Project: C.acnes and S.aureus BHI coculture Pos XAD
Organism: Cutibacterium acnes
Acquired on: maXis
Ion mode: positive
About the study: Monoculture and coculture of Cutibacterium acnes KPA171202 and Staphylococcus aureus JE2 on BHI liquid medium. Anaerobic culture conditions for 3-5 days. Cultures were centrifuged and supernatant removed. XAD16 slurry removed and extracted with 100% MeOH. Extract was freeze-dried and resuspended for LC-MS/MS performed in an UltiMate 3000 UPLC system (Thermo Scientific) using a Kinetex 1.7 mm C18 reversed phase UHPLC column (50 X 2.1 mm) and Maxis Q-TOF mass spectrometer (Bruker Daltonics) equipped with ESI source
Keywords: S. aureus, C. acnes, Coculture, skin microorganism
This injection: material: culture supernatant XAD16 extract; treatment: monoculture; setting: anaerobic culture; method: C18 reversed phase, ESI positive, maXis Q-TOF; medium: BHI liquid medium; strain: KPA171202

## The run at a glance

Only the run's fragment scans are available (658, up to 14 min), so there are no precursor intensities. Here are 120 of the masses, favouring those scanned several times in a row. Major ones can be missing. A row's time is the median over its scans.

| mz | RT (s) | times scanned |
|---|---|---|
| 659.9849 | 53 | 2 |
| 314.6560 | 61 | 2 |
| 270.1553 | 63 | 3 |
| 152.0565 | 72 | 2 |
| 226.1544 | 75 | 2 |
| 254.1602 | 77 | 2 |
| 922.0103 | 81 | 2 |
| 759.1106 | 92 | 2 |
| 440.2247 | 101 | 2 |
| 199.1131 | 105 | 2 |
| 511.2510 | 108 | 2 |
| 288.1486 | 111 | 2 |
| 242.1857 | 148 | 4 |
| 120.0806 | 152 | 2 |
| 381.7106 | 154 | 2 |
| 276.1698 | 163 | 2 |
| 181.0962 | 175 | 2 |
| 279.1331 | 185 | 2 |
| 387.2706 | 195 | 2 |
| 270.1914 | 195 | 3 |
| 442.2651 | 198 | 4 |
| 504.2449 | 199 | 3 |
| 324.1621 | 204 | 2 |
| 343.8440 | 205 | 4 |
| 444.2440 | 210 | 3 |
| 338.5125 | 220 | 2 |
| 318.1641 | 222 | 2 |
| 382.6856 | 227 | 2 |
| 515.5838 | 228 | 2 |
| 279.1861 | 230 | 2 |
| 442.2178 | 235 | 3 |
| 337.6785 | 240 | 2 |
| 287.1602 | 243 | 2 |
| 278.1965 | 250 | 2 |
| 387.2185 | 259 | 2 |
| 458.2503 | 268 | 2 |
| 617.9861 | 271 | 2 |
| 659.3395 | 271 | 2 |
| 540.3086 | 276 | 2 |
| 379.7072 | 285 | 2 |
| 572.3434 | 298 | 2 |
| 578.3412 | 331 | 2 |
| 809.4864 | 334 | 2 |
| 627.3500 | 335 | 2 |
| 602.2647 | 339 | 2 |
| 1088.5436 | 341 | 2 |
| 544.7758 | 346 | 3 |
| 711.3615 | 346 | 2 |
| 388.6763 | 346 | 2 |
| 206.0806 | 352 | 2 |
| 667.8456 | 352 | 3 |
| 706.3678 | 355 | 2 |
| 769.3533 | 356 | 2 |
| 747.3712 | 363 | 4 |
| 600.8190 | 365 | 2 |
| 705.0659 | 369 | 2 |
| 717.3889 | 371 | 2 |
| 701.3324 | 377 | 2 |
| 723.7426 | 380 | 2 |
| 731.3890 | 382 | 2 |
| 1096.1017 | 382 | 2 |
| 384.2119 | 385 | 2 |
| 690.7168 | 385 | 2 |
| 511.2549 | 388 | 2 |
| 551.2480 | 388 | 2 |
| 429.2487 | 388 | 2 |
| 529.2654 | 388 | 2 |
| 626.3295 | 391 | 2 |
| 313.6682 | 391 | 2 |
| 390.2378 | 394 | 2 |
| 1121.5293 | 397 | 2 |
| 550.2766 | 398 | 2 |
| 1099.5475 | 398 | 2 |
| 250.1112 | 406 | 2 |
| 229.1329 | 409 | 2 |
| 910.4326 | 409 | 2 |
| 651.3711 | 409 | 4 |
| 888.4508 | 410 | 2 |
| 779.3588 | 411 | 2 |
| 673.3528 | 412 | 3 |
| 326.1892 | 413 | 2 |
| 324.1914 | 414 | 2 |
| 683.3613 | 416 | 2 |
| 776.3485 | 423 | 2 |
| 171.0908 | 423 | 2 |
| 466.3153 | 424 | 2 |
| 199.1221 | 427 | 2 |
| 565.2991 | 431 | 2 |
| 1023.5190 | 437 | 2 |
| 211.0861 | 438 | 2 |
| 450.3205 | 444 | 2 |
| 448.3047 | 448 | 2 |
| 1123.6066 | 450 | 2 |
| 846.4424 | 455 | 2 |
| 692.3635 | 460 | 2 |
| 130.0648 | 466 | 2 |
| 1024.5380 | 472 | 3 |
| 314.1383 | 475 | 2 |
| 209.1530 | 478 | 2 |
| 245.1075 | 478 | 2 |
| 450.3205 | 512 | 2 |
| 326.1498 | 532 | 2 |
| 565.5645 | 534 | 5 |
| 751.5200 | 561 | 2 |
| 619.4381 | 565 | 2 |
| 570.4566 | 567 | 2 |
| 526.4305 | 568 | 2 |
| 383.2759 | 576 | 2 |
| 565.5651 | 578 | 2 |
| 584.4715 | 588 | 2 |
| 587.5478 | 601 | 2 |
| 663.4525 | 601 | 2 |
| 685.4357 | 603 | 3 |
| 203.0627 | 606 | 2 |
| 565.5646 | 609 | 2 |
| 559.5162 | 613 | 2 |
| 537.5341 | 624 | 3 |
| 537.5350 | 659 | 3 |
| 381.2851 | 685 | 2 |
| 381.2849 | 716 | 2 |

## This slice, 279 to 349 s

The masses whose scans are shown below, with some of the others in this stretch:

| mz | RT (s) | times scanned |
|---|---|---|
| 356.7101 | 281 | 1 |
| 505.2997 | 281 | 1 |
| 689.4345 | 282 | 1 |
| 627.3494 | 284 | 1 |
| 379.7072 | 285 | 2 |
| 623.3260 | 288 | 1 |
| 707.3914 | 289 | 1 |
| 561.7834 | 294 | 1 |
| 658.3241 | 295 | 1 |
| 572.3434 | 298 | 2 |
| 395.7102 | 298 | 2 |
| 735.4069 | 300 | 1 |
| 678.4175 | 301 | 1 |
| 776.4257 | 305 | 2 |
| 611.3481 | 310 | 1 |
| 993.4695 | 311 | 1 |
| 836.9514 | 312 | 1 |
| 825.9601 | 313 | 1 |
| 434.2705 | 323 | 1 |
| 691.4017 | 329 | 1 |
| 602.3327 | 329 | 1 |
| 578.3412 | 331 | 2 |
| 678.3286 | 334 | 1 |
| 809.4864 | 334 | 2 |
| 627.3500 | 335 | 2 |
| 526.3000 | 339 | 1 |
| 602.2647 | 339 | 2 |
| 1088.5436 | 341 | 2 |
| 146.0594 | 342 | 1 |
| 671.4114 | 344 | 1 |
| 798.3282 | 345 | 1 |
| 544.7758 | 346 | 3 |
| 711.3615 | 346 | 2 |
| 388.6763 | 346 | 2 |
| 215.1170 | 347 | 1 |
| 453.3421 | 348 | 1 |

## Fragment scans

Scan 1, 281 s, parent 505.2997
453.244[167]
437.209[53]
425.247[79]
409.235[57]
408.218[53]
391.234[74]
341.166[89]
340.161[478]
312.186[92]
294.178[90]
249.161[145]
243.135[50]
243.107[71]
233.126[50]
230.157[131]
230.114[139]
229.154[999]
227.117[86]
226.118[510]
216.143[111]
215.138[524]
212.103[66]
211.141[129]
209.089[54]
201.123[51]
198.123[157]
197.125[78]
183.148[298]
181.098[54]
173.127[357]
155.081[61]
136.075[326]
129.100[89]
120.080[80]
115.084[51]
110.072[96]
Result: [M+H]+ of C26H40N4O6; a weak lead is CCC(C)C(NC(=O)C1CCCN1C(=O)C(NC(=O)C(N)Cc1ccc(O)cc1)C(C)CC)C(=O)O or something close to it. A better scan would help confirm this.
Ranked candidates for C26H40N4O6 [M+H]+: 0.31 CCC(C)C(NC(=O)C1CCCN1C(=O)C(NC(=O)C(N)Cc1ccc(O)cc1)C(C)CC)C(=O)O; 0.03 CCC(C)C(NC(=O)C1CCCN1C(=O)C(CC(C)C)NC(=O)C(N)Cc1ccc(O)cc1)C(=O)O (in silico); 0.66 none of these
Fragment ions: 110.072 C5H8N3+; 120.080 C8H10N+; 136.075 C8H10NO+; 155.081 C7H11N2O2+; 173.127 C8H17N2O2+; 183.148 C10H19N2O+; 198.123 C9H16N3O2+; 201.123 C9H17N2O3+; 212.103 C9H14N3O3+; 215.138 C10H19N2O3+; 226.118 C10H16N3O3+; 227.117 C14H15N2O+; 229.154 C11H21N2O3+; 243.107 C9H15N4O4+; 340.161 C16H24N2O6+•

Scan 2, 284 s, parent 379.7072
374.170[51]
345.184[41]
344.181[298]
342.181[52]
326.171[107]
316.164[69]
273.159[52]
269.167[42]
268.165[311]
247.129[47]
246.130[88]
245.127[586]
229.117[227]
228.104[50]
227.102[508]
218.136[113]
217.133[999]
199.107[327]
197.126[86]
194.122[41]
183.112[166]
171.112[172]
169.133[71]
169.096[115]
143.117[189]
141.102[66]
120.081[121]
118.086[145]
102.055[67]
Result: Fragments with one fitting formula: 171.112 C8H15N2O2+, 169.133 C9H17N2O+, 169.096 C8H13N2O2+, 143.117 C7H15N2O+, 141.102 C7H13N2O+, 120.081 C8H10N+, 118.086 C5H12NO2+, 102.055 C4H8NO2+.

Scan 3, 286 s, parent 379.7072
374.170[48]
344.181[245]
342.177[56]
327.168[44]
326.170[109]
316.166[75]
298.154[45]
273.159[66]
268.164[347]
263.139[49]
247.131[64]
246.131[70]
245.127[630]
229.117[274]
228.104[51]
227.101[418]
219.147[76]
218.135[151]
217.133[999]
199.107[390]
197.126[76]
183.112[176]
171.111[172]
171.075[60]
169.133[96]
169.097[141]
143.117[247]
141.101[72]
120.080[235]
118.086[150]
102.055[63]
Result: Fragments with one fitting formula: 171.075 C7H11N2O3+, 169.133 C9H17N2O+, 169.097 C8H13N2O2+, 143.117 C7H15N2O+, 141.101 C7H13N2O+, 120.080 C8H10N+, 118.086 C5H12NO2+.

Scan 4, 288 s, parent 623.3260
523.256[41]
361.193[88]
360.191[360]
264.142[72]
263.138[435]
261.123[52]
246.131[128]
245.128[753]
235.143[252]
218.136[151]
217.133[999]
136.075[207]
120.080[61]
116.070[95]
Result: Fragments with one fitting formula: 136.075 C8H10NO+, 120.080 C8H10N+, 116.070 C5H10NO2+.

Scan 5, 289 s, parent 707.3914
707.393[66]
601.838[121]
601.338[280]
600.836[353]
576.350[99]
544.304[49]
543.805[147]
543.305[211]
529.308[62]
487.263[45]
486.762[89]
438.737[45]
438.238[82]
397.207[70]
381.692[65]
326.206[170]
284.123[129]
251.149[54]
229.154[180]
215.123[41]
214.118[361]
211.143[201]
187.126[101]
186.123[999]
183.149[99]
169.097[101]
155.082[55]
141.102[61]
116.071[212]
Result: Fragments with one fitting formula: 169.097 C8H13N2O2+, 116.071 C5H10NO2+.

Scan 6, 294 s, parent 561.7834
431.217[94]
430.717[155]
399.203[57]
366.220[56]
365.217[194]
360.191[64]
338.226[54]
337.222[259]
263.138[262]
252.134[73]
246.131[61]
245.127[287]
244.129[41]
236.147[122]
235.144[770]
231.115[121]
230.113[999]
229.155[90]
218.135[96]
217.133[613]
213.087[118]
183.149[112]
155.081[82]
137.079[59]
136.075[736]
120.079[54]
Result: Fragments with one fitting formula: 155.081 C7H11N2O2+, 136.075 C8H10NO+.

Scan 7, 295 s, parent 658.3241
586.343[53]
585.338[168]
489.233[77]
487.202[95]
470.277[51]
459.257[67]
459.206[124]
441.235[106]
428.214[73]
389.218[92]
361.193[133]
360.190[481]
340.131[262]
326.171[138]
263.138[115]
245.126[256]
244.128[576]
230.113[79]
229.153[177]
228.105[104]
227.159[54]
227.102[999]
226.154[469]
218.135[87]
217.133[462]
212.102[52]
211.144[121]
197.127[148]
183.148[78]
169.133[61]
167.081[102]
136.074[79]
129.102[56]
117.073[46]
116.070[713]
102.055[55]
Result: Fragments with one fitting formula: 169.133 C9H17N2O+, 167.081 C8H11N2O2+, 116.070 C5H10NO2+, 102.055 C4H8NO2+.

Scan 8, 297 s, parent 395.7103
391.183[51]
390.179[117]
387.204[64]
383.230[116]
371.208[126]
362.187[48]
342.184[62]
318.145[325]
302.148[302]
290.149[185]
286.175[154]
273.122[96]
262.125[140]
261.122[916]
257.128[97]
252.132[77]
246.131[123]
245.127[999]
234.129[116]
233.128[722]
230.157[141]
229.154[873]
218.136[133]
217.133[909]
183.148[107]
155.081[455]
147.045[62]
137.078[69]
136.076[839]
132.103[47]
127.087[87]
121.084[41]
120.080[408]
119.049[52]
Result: Fragments with one fitting formula: 155.081 C7H11N2O2+, 136.076 C8H10NO+.

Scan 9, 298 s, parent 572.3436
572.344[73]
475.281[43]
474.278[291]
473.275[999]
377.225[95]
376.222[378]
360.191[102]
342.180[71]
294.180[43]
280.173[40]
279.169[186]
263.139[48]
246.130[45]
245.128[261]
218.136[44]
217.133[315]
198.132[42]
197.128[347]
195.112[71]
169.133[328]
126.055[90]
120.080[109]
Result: [M+H]+ of C30H45N5O6; a weak lead is CC(C)CC(NC(=O)C(Cc1ccccc1)NC(=O)C1CCCN1C(=O)C1CCCN1C(=O)C(N)C(C)C)C(=O)O or something close to it. Class: Polypeptides.
Fragment ions: 120.080 C8H10N+; 126.055 C6H8NO2+; 169.133 C9H17N2O+; 195.112 C10H15N2O2+; 197.128 C10H17N2O2+; 217.133 C13H17N2O+; 245.128 C14H17N2O2+; 279.169 C15H23N2O3+; 294.180 C15H24N3O3+; 342.180 C19H24N3O3+; 360.191 C19H26N3O4+; 376.222 C20H30N3O4+ (C10H16N2O2 lost); 473.275 C25H37N4O5+ (C5H9NO lost); 572.344 C30H46N5O6+ (precursor)

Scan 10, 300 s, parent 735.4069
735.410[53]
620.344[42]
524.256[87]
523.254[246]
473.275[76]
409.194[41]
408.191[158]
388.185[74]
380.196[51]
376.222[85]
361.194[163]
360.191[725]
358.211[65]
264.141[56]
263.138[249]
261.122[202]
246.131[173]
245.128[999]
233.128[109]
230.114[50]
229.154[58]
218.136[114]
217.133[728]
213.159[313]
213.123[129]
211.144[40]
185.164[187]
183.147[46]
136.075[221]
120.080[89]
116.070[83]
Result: [M+H]+ of C39H54N6O8; a weak lead is CC(C)CC(N)C(=O)NC(C(=O)NC(Cc1ccc(O)cc1)C(=O)N1CCCC1C(=O)NC(Cc1ccccc1)C(=O)N1CCCC1C(=O)O)C(C)C or something close to it. Class: Polypeptides.
Ranked candidates for C39H54N6O8 [M+H]+: 0.38 CC(C)CC(N)C(=O)NC(C(=O)NC(Cc1ccc(O)cc1)C(=O)N1CCCC1C(=O)NC(Cc1ccccc1)C(=O)N1CCCC1C(=O)O)C(C)C; 0.03 CCC(C)C(NC(=O)C(N)C(C)C)C(=O)NC(Cc1ccc(O)cc1)C(=O)N1CCCC1C(=O)NC(Cc1ccccc1)C(=O)N1CCCC1C(=O)O (in silico); 0.59 none of these
Fragment ions: 116.070 C5H10NO2+; 120.080 C8H10N+; 136.075 C8H10NO+; 185.164 C10H21N2O+; 211.144 C11H19N2O2+; 213.123 C10H17N2O3+; 213.159 C11H21N2O2+; 217.133 C13H17N2O+; 229.154 C11H21N2O3+; 233.128 C13H17N2O2+; 245.128 C14H17N2O2+; 261.122 C14H17N2O3+; 263.138 C14H19N2O3+; 358.211 C20H28N3O3+; 360.191 C19H26N3O4+; 376.222 C20H30N3O4+; 380.196 C22H26N3O3+; 388.185 C20H26N3O5+; 408.191 C23H26N3O4+; 735.410 C39H55N6O8+ (precursor)

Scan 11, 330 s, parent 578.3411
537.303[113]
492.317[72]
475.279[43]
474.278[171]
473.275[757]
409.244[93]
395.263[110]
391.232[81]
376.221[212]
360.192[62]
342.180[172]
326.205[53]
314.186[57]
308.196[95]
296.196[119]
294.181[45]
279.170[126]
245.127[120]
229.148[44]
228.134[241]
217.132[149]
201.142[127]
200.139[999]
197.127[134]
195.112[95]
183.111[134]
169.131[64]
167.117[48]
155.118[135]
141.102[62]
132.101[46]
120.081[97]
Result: Fragments with one fitting formula: 141.102 C7H13N2O+, 120.081 C8H10N+.

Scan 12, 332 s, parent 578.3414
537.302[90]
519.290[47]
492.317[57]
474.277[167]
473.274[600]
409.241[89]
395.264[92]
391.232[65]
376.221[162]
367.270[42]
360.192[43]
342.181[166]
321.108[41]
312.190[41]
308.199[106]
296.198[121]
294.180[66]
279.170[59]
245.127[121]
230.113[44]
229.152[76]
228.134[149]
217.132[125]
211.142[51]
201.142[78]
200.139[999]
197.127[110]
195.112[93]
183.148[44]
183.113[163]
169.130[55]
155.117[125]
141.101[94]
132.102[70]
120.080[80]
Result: Fragments with one fitting formula: 155.117 C8H15N2O+, 141.101 C7H13N2O+, 120.080 C8H10N+.

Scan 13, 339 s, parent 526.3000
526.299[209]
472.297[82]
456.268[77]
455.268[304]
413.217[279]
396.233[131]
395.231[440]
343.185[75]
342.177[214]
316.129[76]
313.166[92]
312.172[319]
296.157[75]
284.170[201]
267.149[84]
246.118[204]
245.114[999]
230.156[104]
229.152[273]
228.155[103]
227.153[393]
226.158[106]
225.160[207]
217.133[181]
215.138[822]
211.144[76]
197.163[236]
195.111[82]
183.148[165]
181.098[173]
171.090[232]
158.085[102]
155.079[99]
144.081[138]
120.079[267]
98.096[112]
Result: Fragments with one fitting formula: 98.096 C6H12N+.

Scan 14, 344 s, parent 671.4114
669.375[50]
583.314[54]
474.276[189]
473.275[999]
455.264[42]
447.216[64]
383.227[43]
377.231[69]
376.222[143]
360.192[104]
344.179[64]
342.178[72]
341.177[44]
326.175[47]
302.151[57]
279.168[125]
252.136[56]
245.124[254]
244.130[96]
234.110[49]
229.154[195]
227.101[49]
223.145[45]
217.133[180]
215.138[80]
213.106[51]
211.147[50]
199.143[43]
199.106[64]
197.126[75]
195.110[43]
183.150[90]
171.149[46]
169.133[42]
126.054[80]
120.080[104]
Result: [M+H]+ of C35H54N6O7; a weak lead is CC(C)CC(NC(=O)C(Cc1ccccc1)NC(=O)C1CCCN1C(=O)C1CCCN1C(=O)C(NC(=O)C(N)C(C)C)C(C)C)C(=O)O or something close to it. Class: Polypeptides.
Fragment ions: 120.080 C8H10N+; 126.054 C6H8NO2+; 169.133 C9H17N2O+; 171.149 C9H19N2O+; 199.143 C10H19N2O2+; 211.147 C16H19+; 215.138 C10H19N2O3+; 217.133 C13H17N2O+; 229.154 C11H21N2O3+; 245.124 C9H17N4O4+; 279.168 C13H21N5O2+•; 326.175 C20H24NO3+; 341.177 C10H25N6O7+; 360.192 C21H28O5+•; 376.222 C20H30N3O4+; 377.231 C22H33O5+; 383.227 C18H31N4O5+; 455.264 C25H35N4O4+; 473.275 C25H37N4O5+ (C10H18N2O2 lost)

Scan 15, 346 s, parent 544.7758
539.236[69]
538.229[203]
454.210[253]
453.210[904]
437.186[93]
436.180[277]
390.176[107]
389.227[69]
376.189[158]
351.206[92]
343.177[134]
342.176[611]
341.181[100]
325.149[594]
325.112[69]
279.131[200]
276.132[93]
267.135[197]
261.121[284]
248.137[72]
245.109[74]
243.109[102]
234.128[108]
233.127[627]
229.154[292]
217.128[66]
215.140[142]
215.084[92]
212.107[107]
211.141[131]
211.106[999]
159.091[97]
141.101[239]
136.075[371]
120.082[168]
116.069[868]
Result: Fragments with one fitting formula: 159.091 C10H11N2+, 136.075 C8H10NO+.

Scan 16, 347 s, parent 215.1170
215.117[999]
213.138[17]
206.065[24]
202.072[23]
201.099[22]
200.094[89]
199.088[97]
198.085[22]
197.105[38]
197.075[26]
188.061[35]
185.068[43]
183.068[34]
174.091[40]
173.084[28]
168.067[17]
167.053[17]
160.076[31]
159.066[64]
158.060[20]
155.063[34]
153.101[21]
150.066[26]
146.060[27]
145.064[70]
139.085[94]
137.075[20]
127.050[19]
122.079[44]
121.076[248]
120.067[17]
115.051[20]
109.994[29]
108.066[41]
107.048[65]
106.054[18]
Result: Tentative composition C13H15N2O+. This spectrum alone may not be enough to confirm it.

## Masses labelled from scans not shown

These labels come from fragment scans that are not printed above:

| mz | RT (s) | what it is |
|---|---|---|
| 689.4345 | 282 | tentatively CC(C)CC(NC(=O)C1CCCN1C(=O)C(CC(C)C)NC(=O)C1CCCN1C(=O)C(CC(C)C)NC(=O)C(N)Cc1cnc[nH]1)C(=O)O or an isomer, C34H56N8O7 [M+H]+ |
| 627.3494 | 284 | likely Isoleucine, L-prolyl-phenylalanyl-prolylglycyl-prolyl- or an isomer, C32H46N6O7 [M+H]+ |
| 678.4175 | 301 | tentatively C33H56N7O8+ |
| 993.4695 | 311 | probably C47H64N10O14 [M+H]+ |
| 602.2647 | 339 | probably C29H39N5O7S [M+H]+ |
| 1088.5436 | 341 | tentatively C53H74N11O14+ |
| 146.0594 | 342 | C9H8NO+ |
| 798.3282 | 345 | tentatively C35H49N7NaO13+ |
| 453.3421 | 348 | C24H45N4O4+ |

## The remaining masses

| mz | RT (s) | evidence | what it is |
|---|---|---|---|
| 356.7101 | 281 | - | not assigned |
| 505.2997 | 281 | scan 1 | tentatively CCC(C)C(NC(=O)C1CCCN1C(=O)C(NC(=O)C(N)Cc1ccc(O)cc1)C(C)CC)C(=O)O or an isomer, C26H40N4O6 [M+H]+ |
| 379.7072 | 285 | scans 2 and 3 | not assigned |
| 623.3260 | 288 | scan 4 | not assigned |
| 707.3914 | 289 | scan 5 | not assigned |
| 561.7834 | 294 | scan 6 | not assigned |
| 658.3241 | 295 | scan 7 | not assigned |
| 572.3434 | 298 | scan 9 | tentatively CC(C)CC(NC(=O)C(Cc1ccccc1)NC(=O)C1CCCN1C(=O)C1CCCN1C(=O)C(N)C(C)C)C(=O)O or an isomer, C30H45N5O6 [M+H]+ |
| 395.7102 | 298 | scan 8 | not assigned |
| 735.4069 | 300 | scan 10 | tentatively CC(C)CC(N)C(=O)NC(C(=O)NC(Cc1ccc(O)cc1)C(=O)N1CCCC1C(=O)NC(Cc1ccccc1)C(=O)N1CCCC1C(=O)O)C(C)C or an isomer, C39H54N6O8 [M+H]+ |
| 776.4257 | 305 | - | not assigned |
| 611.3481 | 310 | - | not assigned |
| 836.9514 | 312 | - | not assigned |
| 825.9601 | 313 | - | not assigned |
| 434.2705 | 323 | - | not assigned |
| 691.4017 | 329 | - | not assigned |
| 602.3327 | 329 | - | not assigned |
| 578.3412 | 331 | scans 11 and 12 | not assigned |
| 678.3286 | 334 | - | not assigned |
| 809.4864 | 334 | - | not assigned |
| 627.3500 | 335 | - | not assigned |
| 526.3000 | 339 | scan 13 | not assigned |
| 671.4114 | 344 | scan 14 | tentatively CC(C)CC(NC(=O)C(Cc1ccccc1)NC(=O)C1CCCN1C(=O)C1CCCN1C(=O)C(NC(=O)C(N)C(C)C)C(C)C)C(=O)O or an isomer, C35H54N6O7 [M+H]+ |
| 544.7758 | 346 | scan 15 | not assigned |
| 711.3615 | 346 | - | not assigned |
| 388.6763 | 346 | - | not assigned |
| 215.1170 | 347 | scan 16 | tentatively C13H15N2O+ |